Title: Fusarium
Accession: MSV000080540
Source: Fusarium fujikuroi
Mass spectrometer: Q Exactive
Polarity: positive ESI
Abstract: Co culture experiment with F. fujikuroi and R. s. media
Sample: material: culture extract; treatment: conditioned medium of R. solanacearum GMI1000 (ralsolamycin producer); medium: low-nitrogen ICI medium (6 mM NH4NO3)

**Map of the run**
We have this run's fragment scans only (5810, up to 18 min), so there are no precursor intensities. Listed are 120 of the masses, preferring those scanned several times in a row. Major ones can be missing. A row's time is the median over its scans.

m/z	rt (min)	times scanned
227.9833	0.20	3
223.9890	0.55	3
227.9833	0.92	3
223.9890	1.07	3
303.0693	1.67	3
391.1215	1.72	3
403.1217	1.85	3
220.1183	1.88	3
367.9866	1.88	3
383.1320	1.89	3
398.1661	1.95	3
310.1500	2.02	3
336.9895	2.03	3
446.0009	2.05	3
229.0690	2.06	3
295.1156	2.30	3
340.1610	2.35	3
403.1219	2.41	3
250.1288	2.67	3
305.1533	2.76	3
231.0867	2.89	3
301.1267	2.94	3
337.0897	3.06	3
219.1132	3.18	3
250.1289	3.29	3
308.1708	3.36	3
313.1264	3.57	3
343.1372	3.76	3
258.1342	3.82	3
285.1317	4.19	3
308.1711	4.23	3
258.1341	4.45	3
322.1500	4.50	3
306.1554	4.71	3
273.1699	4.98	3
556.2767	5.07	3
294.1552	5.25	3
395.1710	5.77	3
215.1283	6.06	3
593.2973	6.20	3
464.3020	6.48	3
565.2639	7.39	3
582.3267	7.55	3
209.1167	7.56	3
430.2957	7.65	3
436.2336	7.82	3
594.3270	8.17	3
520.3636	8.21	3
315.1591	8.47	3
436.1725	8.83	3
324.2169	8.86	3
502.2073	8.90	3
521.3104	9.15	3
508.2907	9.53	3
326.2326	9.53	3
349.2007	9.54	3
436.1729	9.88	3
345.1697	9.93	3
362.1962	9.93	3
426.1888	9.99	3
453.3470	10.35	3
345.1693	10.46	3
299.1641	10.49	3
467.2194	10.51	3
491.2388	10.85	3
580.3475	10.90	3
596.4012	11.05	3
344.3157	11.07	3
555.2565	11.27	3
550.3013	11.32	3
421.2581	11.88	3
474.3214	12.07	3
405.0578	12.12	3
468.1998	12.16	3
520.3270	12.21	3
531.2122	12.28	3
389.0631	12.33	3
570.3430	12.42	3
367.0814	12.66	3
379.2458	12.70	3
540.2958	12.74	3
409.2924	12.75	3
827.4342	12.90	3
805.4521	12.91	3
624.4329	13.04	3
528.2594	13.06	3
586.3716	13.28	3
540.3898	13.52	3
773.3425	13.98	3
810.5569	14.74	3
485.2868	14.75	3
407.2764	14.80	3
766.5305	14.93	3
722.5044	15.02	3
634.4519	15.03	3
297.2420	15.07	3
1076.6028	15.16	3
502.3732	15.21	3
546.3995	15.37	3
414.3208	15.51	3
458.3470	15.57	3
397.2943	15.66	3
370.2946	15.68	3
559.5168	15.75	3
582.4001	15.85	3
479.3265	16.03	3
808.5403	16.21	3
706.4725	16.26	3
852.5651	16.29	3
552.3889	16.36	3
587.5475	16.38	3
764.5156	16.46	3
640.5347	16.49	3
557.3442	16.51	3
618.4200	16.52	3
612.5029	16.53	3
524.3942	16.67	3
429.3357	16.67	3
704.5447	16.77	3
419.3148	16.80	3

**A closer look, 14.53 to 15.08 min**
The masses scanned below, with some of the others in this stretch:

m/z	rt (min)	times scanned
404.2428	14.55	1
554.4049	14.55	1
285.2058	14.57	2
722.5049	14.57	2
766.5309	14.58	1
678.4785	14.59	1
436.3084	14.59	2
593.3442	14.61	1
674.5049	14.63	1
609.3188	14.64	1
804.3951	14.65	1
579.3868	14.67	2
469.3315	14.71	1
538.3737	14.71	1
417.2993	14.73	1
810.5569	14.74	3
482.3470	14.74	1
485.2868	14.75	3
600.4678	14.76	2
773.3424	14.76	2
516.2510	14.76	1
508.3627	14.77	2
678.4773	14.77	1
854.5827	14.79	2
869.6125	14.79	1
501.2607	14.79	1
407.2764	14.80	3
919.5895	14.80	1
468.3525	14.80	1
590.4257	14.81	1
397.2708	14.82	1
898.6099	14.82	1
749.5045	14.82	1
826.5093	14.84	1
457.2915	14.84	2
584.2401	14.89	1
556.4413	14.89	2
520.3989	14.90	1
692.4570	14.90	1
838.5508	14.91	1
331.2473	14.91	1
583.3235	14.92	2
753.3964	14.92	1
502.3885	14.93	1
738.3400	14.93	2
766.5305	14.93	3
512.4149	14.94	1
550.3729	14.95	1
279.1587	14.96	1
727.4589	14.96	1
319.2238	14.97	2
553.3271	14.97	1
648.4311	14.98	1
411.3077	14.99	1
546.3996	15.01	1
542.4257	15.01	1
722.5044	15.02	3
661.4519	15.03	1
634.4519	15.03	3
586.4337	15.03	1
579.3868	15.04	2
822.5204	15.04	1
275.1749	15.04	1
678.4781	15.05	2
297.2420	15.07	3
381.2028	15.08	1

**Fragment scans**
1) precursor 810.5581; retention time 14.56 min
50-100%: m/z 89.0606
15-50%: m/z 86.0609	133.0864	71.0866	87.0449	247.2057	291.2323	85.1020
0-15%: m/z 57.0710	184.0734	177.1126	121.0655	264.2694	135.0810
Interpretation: Best ion formula, uncertain: C41H80NO14+. A better scan would help confirm this.
Fragment ions: m/z 291.2323 C19H31O2+ | m/z 264.2694 C18H34N+ | m/z 247.2057 C17H27O+ | m/z 177.1126 C8H17O4+ | m/z 133.0864 C6H13O3+ | m/z 89.0606 C4H9O2+ | m/z 87.0449 C4H7O2+ | m/z 85.1020 C6H13+ | m/z 71.0866 C5H11+ | m/z 57.0710 C4H9+

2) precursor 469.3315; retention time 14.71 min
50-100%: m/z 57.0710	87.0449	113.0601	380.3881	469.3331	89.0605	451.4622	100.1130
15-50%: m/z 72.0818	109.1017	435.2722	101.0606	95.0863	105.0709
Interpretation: Best ion formula, uncertain: C30H45O4+.
Fragment ions: m/z 469.3331 precursor | m/z 113.0601 C6H9O2+ | m/z 109.1017 C8H13+ | m/z 105.0709 C8H9+ | m/z 101.0606 C5H9O2+ | m/z 95.0863 C7H11+ | m/z 87.0449 C4H7O2+ | m/z 57.0710 C4H9+

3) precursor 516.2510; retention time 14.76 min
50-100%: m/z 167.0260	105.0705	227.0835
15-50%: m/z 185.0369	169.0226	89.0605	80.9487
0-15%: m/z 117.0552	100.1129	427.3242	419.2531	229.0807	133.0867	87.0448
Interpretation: Fragments with one fitting formula: 133.0867 C6H13O3+, 117.0552 C5H9O3+, 105.0705 C8H9+, 100.1129 C6H14N+, 89.0605 C4H9O2+, 87.0448 C4H7O2+. Possible markers: 89.0605 (polyethylene glycol unit).

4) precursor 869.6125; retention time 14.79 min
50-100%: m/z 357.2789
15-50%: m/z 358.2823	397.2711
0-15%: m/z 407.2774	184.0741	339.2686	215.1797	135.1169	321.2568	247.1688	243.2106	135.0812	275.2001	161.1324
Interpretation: Best ion formula, uncertain: C52H85O10+.
Fragment ions: m/z 357.2789 C24H37O2+ | m/z 339.2686 C24H35O+ | m/z 215.1797 C16H23+ | m/z 135.1169 C10H15+

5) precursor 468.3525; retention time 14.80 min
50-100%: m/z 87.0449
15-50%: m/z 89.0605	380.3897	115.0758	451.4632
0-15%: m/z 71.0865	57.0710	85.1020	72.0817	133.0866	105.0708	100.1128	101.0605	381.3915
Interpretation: Best ion formula, uncertain: C23H50NO8+.
Fragment ions: m/z 133.0866 C6H13O3+ | m/z 115.0758 C6H11O2+ | m/z 105.0708 C8H9+ | m/z 101.0605 C5H9O2+ | m/z 89.0605 C4H9O2+ | m/z 87.0449 C4H7O2+ | m/z 85.1020 C6H13+ | m/z 71.0865 C5H11+ | m/z 57.0710 C4H9+

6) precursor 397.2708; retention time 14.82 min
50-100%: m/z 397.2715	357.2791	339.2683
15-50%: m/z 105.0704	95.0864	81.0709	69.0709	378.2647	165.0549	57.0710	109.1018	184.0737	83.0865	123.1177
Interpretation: Fragments with one fitting formula: 123.1177 C9H15+, 109.1018 C8H13+, 105.0704 C8H9+, 95.0864 C7H11+, 83.0865 C6H11+, 81.0709 C6H9+, 69.0709 C5H9+.

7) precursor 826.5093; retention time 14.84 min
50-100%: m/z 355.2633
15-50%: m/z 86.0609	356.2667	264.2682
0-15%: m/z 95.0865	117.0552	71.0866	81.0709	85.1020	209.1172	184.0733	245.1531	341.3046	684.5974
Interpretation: Fragments with one fitting formula: 117.0552 C5H9O3+, 95.0865 C7H11+, 86.0609 C4H8NO+, 85.1020 C6H13+, 81.0709 C6H9+, 71.0866 C5H11+.

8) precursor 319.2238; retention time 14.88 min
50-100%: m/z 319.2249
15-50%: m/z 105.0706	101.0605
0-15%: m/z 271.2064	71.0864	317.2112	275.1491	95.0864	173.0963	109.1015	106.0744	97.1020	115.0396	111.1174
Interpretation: Composition C18H32NaO3+; not identified further. Another ion of the same compound would help confirm this.
Fragment ions: m/z 319.2249 precursor | m/z 115.0396 C5H7O3+ | m/z 111.1174 C8H15+ | m/z 109.1015 C8H13+ | m/z 105.0706 C8H9+ | m/z 101.0605 C5H9O2+ | m/z 97.1020 C7H13+ | m/z 95.0864 C7H11+ | m/z 71.0864 C5H11+

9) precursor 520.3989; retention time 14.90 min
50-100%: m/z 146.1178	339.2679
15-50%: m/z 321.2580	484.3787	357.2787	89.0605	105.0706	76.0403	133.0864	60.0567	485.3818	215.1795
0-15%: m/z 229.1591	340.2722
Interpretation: Ion C31H54NO5+, likely [M+H]+ of C31H53NO5; structure open.
Fragment ions: m/z 484.3787 C31H50NO3+ (loss of 2 H2O) | m/z 357.2787 C24H37O2+ | m/z 229.1591 C16H21O+ | m/z 215.1795 C16H23+ | m/z 146.1178 C7H16NO2+ | m/z 105.0706 C8H9+ | m/z 76.0403 C2H6NO2+

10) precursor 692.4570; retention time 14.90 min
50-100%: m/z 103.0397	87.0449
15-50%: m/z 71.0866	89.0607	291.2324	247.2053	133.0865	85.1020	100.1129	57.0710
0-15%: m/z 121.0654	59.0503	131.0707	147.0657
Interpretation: Tentatively CCCCCCCCCc1ccc(OCCOCCOCCOCCOCCOCCOCCOCCOCCOCC(=O)O)cc1 or a related isomer (C35H62O12, [M+NH4]+).
Fragment ions: m/z 291.2324 C19H31O2+ | m/z 247.2053 C17H27O+ | m/z 147.0657 C6H11O4+ | m/z 133.0865 C6H13O3+ | m/z 131.0707 C6H11O3+ | m/z 103.0397 C4H7O3+ | m/z 89.0607 C4H9O2+ | m/z 87.0449 C4H7O2+ | m/z 85.1020 C6H13+ | m/z 71.0866 C5H11+ | m/z 59.0503 C3H7O+ | m/z 57.0710 C4H9+
Chance of each structure for C35H62O12 [M+NH4]+: CCCCCCCCCc1ccc(OCCOCCOCCOCCOCCOCCOCCOCCOCCOCC(=O)O)cc1: 0.42 | CCC(C)CCC(CC)c1ccc(OCCOCCOCCOCCOCCOCCOCCOCCOCCOCC(=O)O)cc1: 0.06 | none of these: 0.52

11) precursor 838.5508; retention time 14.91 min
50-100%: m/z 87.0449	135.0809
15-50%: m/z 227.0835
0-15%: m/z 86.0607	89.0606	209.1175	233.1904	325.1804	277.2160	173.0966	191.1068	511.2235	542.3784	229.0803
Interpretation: Fragments with one fitting formula: 89.0606 C4H9O2+, 87.0449 C4H7O2+, 86.0607 C4H8NO+.

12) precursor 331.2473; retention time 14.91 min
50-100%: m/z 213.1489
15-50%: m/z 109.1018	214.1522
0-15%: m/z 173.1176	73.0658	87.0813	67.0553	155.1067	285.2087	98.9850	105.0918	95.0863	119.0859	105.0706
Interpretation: Best ion formula, uncertain: C18H35O5+.
Fragment ions: m/z 213.1489 C12H21O3+ | m/z 173.1176 C9H17O3+ | m/z 155.1067 C9H15O2+ | m/z 109.1018 C8H13+ | m/z 87.0813 C5H11O+ | m/z 73.0658 C4H9O+ | m/z 67.0553 C5H7+

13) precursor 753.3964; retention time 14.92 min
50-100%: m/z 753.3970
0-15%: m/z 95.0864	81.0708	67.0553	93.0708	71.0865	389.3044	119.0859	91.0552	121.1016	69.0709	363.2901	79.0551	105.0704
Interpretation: Fragments with one fitting formula: 121.1016 C9H13+, 119.0859 C9H11+, 105.0704 C8H9+, 95.0864 C7H11+, 93.0708 C7H9+, 91.0552 C7H7+, 81.0708 C6H9+, 79.0551 C6H7+, 71.0865 C5H11+, 69.0709 C5H9+, 67.0553 C5H7+. Possible markers: 91.0552 (benzyl or tropylium).

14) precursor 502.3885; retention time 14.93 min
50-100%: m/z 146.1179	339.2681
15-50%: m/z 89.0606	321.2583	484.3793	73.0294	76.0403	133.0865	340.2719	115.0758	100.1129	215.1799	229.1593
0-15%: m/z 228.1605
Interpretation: Comes out with scan 9, and together they fit one molecule, C31H53NO5, as [M+H]+ there and [M+H-H2O]+ here. The ion is then C31H52NO4+.
Fragment ions: m/z 484.3793 C31H50NO3+ (loss of H2O) | m/z 339.2681 C24H35O+ | m/z 229.1593 C16H21O+ | m/z 228.1605 C12H22NO3+ | m/z 215.1799 C16H23+ | m/z 146.1179 C7H16NO2+ | m/z 100.1129 C6H14N+

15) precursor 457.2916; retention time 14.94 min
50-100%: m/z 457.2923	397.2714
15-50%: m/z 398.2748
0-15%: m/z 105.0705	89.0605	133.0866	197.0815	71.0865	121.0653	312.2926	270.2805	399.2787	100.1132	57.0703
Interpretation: Ion C26H42NaO5+, likely [M+Na]+ of C26H42O5; structure open.
Fragment ions: m/z 457.2923 precursor | m/z 397.2714 C24H38NaO3+ (loss of C2H4O2) | m/z 197.0815 C10H13O4+ | m/z 105.0705 C8H9+ | m/z 71.0865 C5H11+

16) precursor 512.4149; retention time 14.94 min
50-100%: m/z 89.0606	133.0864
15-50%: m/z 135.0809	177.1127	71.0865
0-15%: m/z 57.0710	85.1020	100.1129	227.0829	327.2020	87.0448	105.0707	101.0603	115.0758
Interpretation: Tentatively Dodecylheptaglycol, CCCCCCCCCCCCOCCOCCOCCOCCOCCOCCOCCO or a related isomer (C26H54O8, [M+NH4]+).
Fragment ions: m/z 327.2020 C14H31O8+ | m/z 177.1127 C8H17O4+ | m/z 133.0864 C6H13O3+ | m/z 115.0758 C6H11O2+ | m/z 105.0707 C8H9+ | m/z 101.0603 C5H9O2+ | m/z 89.0606 C4H9O2+ | m/z 87.0448 C4H7O2+ | m/z 85.1020 C6H13+ | m/z 71.0865 C5H11+ | m/z 57.0710 C4H9+

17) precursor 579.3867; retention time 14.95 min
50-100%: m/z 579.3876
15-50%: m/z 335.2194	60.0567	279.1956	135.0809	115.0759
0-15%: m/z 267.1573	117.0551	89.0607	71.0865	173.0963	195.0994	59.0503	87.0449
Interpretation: Fragments with one fitting formula: 117.0551 C5H9O3+, 115.0759 C6H11O2+, 89.0607 C4H9O2+, 87.0449 C4H7O2+, 71.0865 C5H11+. Possible markers: 89.0607 (polyethylene glycol unit).

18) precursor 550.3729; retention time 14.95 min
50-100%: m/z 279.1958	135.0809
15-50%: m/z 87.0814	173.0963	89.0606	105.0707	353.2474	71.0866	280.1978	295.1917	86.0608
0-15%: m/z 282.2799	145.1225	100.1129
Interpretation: Ion C31H52NO7+, likely [M+NH4]+ of C31H48O7; structure open. Class: Benzene and substituted derivatives.
Fragment ions: m/z 295.1917 C17H27O4+ | m/z 282.2799 C18H36NO+ | m/z 279.1958 C17H27O3+ | m/z 173.0963 C12H13O+ | m/z 145.1225 C8H17O2+ | m/z 105.0707 C8H9+ | m/z 87.0814 C5H11O+ | m/z 71.0866 C5H11+

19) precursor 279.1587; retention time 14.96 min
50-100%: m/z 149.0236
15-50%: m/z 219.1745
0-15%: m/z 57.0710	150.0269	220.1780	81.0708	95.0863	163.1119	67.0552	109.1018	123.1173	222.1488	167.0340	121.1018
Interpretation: Tentative: Dibutyl phthalate (C16H22O4, [M+H]+), C(C)CCOC(=O)c1ccccc1C(=O)OCCCC, or a close isomer. Could also be Diisobutyl phthalate (CC(C)COC(=O)c1ccccc1C(=O)OCC(C)C).
Fragment ions: m/z 167.0340 C8H7O4+ | m/z 149.0236 C8H5O3+ | m/z 123.1173 C9H15+ | m/z 121.1018 C9H13+ | m/z 109.1018 C8H13+ | m/z 95.0863 C7H11+ | m/z 81.0708 C6H9+ | m/z 67.0552 C5H7+ | m/z 57.0710 C4H9+

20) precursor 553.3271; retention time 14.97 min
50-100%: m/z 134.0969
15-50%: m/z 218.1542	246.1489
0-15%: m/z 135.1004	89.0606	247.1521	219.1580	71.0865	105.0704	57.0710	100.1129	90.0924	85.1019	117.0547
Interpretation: Fragments with one fitting formula: 134.0969 C9H12N+, 89.0606 C4H9O2+.

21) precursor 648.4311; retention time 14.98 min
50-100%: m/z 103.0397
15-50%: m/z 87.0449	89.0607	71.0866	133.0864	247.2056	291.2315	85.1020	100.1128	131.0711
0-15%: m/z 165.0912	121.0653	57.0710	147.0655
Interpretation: Composition C33H62NO11+; not identified further.
Fragment ions: m/z 291.2315 C19H31O2+ | m/z 247.2056 C17H27O+ | m/z 165.0912 C10H13O2+ | m/z 147.0655 C6H11O4+ | m/z 133.0864 C6H13O3+ | m/z 131.0711 C6H11O3+ | m/z 103.0397 C4H7O3+ | m/z 89.0607 C4H9O2+ | m/z 87.0449 C4H7O2+ | m/z 85.1020 C6H13+ | m/z 71.0866 C5H11+ | m/z 57.0710 C4H9+

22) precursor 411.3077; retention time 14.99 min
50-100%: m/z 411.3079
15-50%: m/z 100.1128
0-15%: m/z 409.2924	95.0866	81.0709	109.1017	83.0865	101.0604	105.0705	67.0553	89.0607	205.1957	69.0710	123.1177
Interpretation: Fragments with one fitting formula: 123.1177 C9H15+, 109.1017 C8H13+, 105.0705 C8H9+, 101.0604 C5H9O2+, 100.1128 C6H14N+, 95.0866 C7H11+, 89.0607 C4H9O2+, 83.0865 C6H11+, 81.0709 C6H9+, 69.0710 C5H9+, 67.0553 C5H7+.

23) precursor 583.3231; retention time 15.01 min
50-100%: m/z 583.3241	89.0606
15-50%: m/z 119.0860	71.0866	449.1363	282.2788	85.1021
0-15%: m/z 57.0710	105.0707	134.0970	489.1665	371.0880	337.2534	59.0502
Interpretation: Best ion formula, uncertain: C32H48NaO8+.
Fragment ions: m/z 583.3241 precursor | m/z 337.2534 C24H33O+ | m/z 119.0860 C9H11+ | m/z 105.0707 C8H9+ | m/z 85.1021 C6H13+ | m/z 71.0866 C5H11+ | m/z 59.0502 C3H7O+ | m/z 57.0710 C4H9+

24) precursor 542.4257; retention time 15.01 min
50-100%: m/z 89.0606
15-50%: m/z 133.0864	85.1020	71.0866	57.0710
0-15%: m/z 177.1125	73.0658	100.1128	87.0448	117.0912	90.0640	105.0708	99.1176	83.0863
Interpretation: Composition C27H60NO9+; not identified further.
Fragment ions: m/z 177.1125 C8H17O4+ | m/z 133.0864 C6H13O3+ | m/z 117.0912 C6H13O2+ | m/z 105.0708 C8H9+ | m/z 89.0606 C4H9O2+ | m/z 87.0448 C4H7O2+ | m/z 85.1020 C6H13+ | m/z 73.0658 C4H9O+ | m/z 71.0866 C5H11+ | m/z 57.0710 C4H9+

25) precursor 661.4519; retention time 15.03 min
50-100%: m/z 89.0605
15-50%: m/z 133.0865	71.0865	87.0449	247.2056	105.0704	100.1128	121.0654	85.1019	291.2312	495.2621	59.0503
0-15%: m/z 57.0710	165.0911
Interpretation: Tentatively CCCCCCCCCc1ccc(OCCOCCOCCOCCOCCOCCOCCOCCOCCOCCO)cc1 or a related isomer (C35H64O11, [M+H]+).
Fragment ions: m/z 291.2312 C19H31O2+ | m/z 247.2056 C17H27O+ | m/z 165.0911 C10H13O2+ | m/z 133.0865 C6H13O3+ | m/z 105.0704 C8H9+ | m/z 89.0605 C4H9O2+ | m/z 87.0449 C4H7O2+ | m/z 85.1019 C6H13+ | m/z 71.0865 C5H11+ | m/z 59.0503 C3H7O+ | m/z 57.0710 C4H9+
Chance of each structure for C35H64O11 [M+H]+: CCCCCCCCCc1ccc(OCCOCCOCCOCCOCCOCCOCCOCCOCCOCCO)cc1: 0.33 | CC(C)CC(C)CC(C)c1ccc(OCCOCCOCCOCCOCCOCCOCCOCCOCCOCCO)cc1: 0.08 | CC(C)C(C)CC(C)(C)c1ccc(OCCOCCOCCOCCOCCOCCOCCOCCOCCOCCO)cc1: 0.06 | CCCCCCC(C)(C)c1ccc(OCCOCCOCCOCCOCCOCCOCCOCCOCCOCCO)cc1: 0.04 | CCCCCCCCCc1ccccc1OCCOCCOCCOCCOCCOCCOCCOCCOCCOCCO: 0.03 | none of these: 0.46

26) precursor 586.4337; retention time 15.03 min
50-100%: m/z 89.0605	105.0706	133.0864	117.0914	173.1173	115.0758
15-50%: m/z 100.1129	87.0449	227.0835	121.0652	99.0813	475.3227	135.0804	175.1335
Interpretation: Fragments with one fitting formula: 133.0864 C6H13O3+, 115.0758 C6H11O2+, 105.0706 C8H9+, 100.1129 C6H14N+, 99.0813 C6H11O+, 89.0605 C4H9O2+, 87.0449 C4H7O2+. Possible markers: 133.0864 (polyethylene glycol unit), 89.0605 (polyethylene glycol unit).

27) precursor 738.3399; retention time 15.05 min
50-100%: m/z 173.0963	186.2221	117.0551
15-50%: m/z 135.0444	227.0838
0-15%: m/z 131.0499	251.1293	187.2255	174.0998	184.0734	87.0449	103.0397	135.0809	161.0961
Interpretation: Fragments with one fitting formula: 117.0551 C5H9O3+, 103.0397 C4H7O3+, 87.0449 C4H7O2+.

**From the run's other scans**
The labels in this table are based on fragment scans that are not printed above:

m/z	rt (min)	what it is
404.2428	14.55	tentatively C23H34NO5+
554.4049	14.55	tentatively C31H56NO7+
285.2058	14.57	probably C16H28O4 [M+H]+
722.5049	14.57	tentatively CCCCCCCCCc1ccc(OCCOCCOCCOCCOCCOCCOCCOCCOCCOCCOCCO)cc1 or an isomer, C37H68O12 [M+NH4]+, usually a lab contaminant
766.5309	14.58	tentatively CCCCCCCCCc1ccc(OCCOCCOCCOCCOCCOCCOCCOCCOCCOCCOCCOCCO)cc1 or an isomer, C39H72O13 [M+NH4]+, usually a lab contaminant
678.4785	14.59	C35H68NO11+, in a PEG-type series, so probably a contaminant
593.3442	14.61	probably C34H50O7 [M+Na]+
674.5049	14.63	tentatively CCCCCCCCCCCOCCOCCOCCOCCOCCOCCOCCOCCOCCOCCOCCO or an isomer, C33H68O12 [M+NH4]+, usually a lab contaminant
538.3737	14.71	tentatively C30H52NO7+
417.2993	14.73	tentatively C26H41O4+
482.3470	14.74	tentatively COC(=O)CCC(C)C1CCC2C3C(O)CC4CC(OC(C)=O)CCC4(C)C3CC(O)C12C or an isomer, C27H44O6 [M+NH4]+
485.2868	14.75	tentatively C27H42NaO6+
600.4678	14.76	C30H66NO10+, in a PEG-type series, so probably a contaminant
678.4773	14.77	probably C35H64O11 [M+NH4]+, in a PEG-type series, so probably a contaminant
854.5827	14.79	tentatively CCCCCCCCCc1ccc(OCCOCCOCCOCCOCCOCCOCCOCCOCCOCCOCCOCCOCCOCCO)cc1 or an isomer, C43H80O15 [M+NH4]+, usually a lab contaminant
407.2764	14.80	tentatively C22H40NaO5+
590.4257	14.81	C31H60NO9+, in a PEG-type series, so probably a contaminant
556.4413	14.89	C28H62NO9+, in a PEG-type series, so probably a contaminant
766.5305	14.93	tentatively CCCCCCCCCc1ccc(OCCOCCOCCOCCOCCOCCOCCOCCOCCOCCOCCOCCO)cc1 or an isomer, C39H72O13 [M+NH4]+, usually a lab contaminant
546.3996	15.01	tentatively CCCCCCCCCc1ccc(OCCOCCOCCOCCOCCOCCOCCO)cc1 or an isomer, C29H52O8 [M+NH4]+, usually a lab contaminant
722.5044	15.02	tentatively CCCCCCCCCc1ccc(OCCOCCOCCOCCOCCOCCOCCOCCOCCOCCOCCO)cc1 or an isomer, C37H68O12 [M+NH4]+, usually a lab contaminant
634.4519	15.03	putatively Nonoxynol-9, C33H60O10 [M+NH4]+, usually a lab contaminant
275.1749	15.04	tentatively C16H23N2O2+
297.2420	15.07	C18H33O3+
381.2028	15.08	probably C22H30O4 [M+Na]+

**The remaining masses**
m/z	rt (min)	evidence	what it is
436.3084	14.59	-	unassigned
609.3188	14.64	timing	probably [M+K]+ of the molecule that gives 593.3442 (C34H50O7)
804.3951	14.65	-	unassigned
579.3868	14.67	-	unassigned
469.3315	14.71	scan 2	tentatively C30H45O4+
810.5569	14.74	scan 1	tentatively C41H80NO14+, in a PEG-type series, so probably a contaminant
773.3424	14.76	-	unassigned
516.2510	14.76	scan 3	unassigned
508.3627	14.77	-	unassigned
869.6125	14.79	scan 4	tentatively C52H85O10+
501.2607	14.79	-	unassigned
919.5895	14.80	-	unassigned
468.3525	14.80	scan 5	tentatively C23H50NO8+
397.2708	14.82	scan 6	unassigned
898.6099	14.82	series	probably an ethoxylated polymer, one of a series 44.026 Da apart in neutral mass
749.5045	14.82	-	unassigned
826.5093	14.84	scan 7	unassigned
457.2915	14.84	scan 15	probably C26H42O5 [M+Na]+
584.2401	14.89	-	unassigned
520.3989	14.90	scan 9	probably C31H53NO5 [M+H]+
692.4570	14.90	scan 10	tentatively CCCCCCCCCc1ccc(OCCOCCOCCOCCOCCOCCOCCOCCOCCOCC(=O)O)cc1 or an isomer, C35H62O12 [M+NH4]+, usually a lab contaminant
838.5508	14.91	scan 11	unassigned
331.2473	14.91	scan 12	tentatively C18H35O5+
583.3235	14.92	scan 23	tentatively C32H48NaO8+
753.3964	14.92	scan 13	unassigned
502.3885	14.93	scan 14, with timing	probably [M+H-H2O]+ of the molecule that gives 520.3989 (C31H53NO5)
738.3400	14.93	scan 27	unassigned
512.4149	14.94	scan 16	tentatively Dodecylheptaglycol or an isomer, C26H54O8 [M+NH4]+, usually a lab contaminant
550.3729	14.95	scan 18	probably C31H48O7 [M+NH4]+
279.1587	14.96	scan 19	tentatively Dibutyl phthalate or an isomer, C16H22O4 [M+H]+, usually a lab contaminant
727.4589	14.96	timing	probably [M+Na]+ of the molecule that gives 722.5044 (C37H68O12), usually a lab contaminant
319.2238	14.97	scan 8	probably C18H32NaO3+
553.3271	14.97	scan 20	unassigned
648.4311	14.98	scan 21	C33H62NO11+
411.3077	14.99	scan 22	unassigned
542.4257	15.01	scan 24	C27H60NO9+
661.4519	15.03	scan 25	tentatively CCCCCCCCCc1ccc(OCCOCCOCCOCCOCCOCCOCCOCCOCCOCCO)cc1 or an isomer, C35H64O11 [M+H]+, usually a lab contaminant
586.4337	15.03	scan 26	unassigned
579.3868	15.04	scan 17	unassigned
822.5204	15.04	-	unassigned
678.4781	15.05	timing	probably [M+NH4]+ of the molecule that gives 661.4519 (C35H64O11), usually a lab contaminant

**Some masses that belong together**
- At 14.61 min, 2 masses probably come from one molecule, C34H50O7: 593.3442 [M+Na]+ and 609.3188 [M+K]+.
- At 14.90 min, 2 masses probably come from one molecule, C31H53NO5: 520.3989 [M+H]+ and 502.3885 [M+H-H2O]+.
- At 15.02 min, 2 masses probably come from one molecule, tentatively CCCCCCCCCc1ccc(OCCOCCOCCOCCOCCOCCOCCOCCOCCOCCOCCO)cc1 or an isomer (C37H68O12), usually a lab contaminant: 722.5044 [M+NH4]+ and 727.4589 [M+Na]+.
- At 15.03 min, 2 masses probably come from one molecule, tentatively CCCCCCCCCc1ccc(OCCOCCOCCOCCOCCOCCOCCOCCOCCOCCO)cc1 or an isomer (C35H64O11), usually a lab contaminant: 661.4519 [M+H]+ and 678.4781 [M+NH4]+.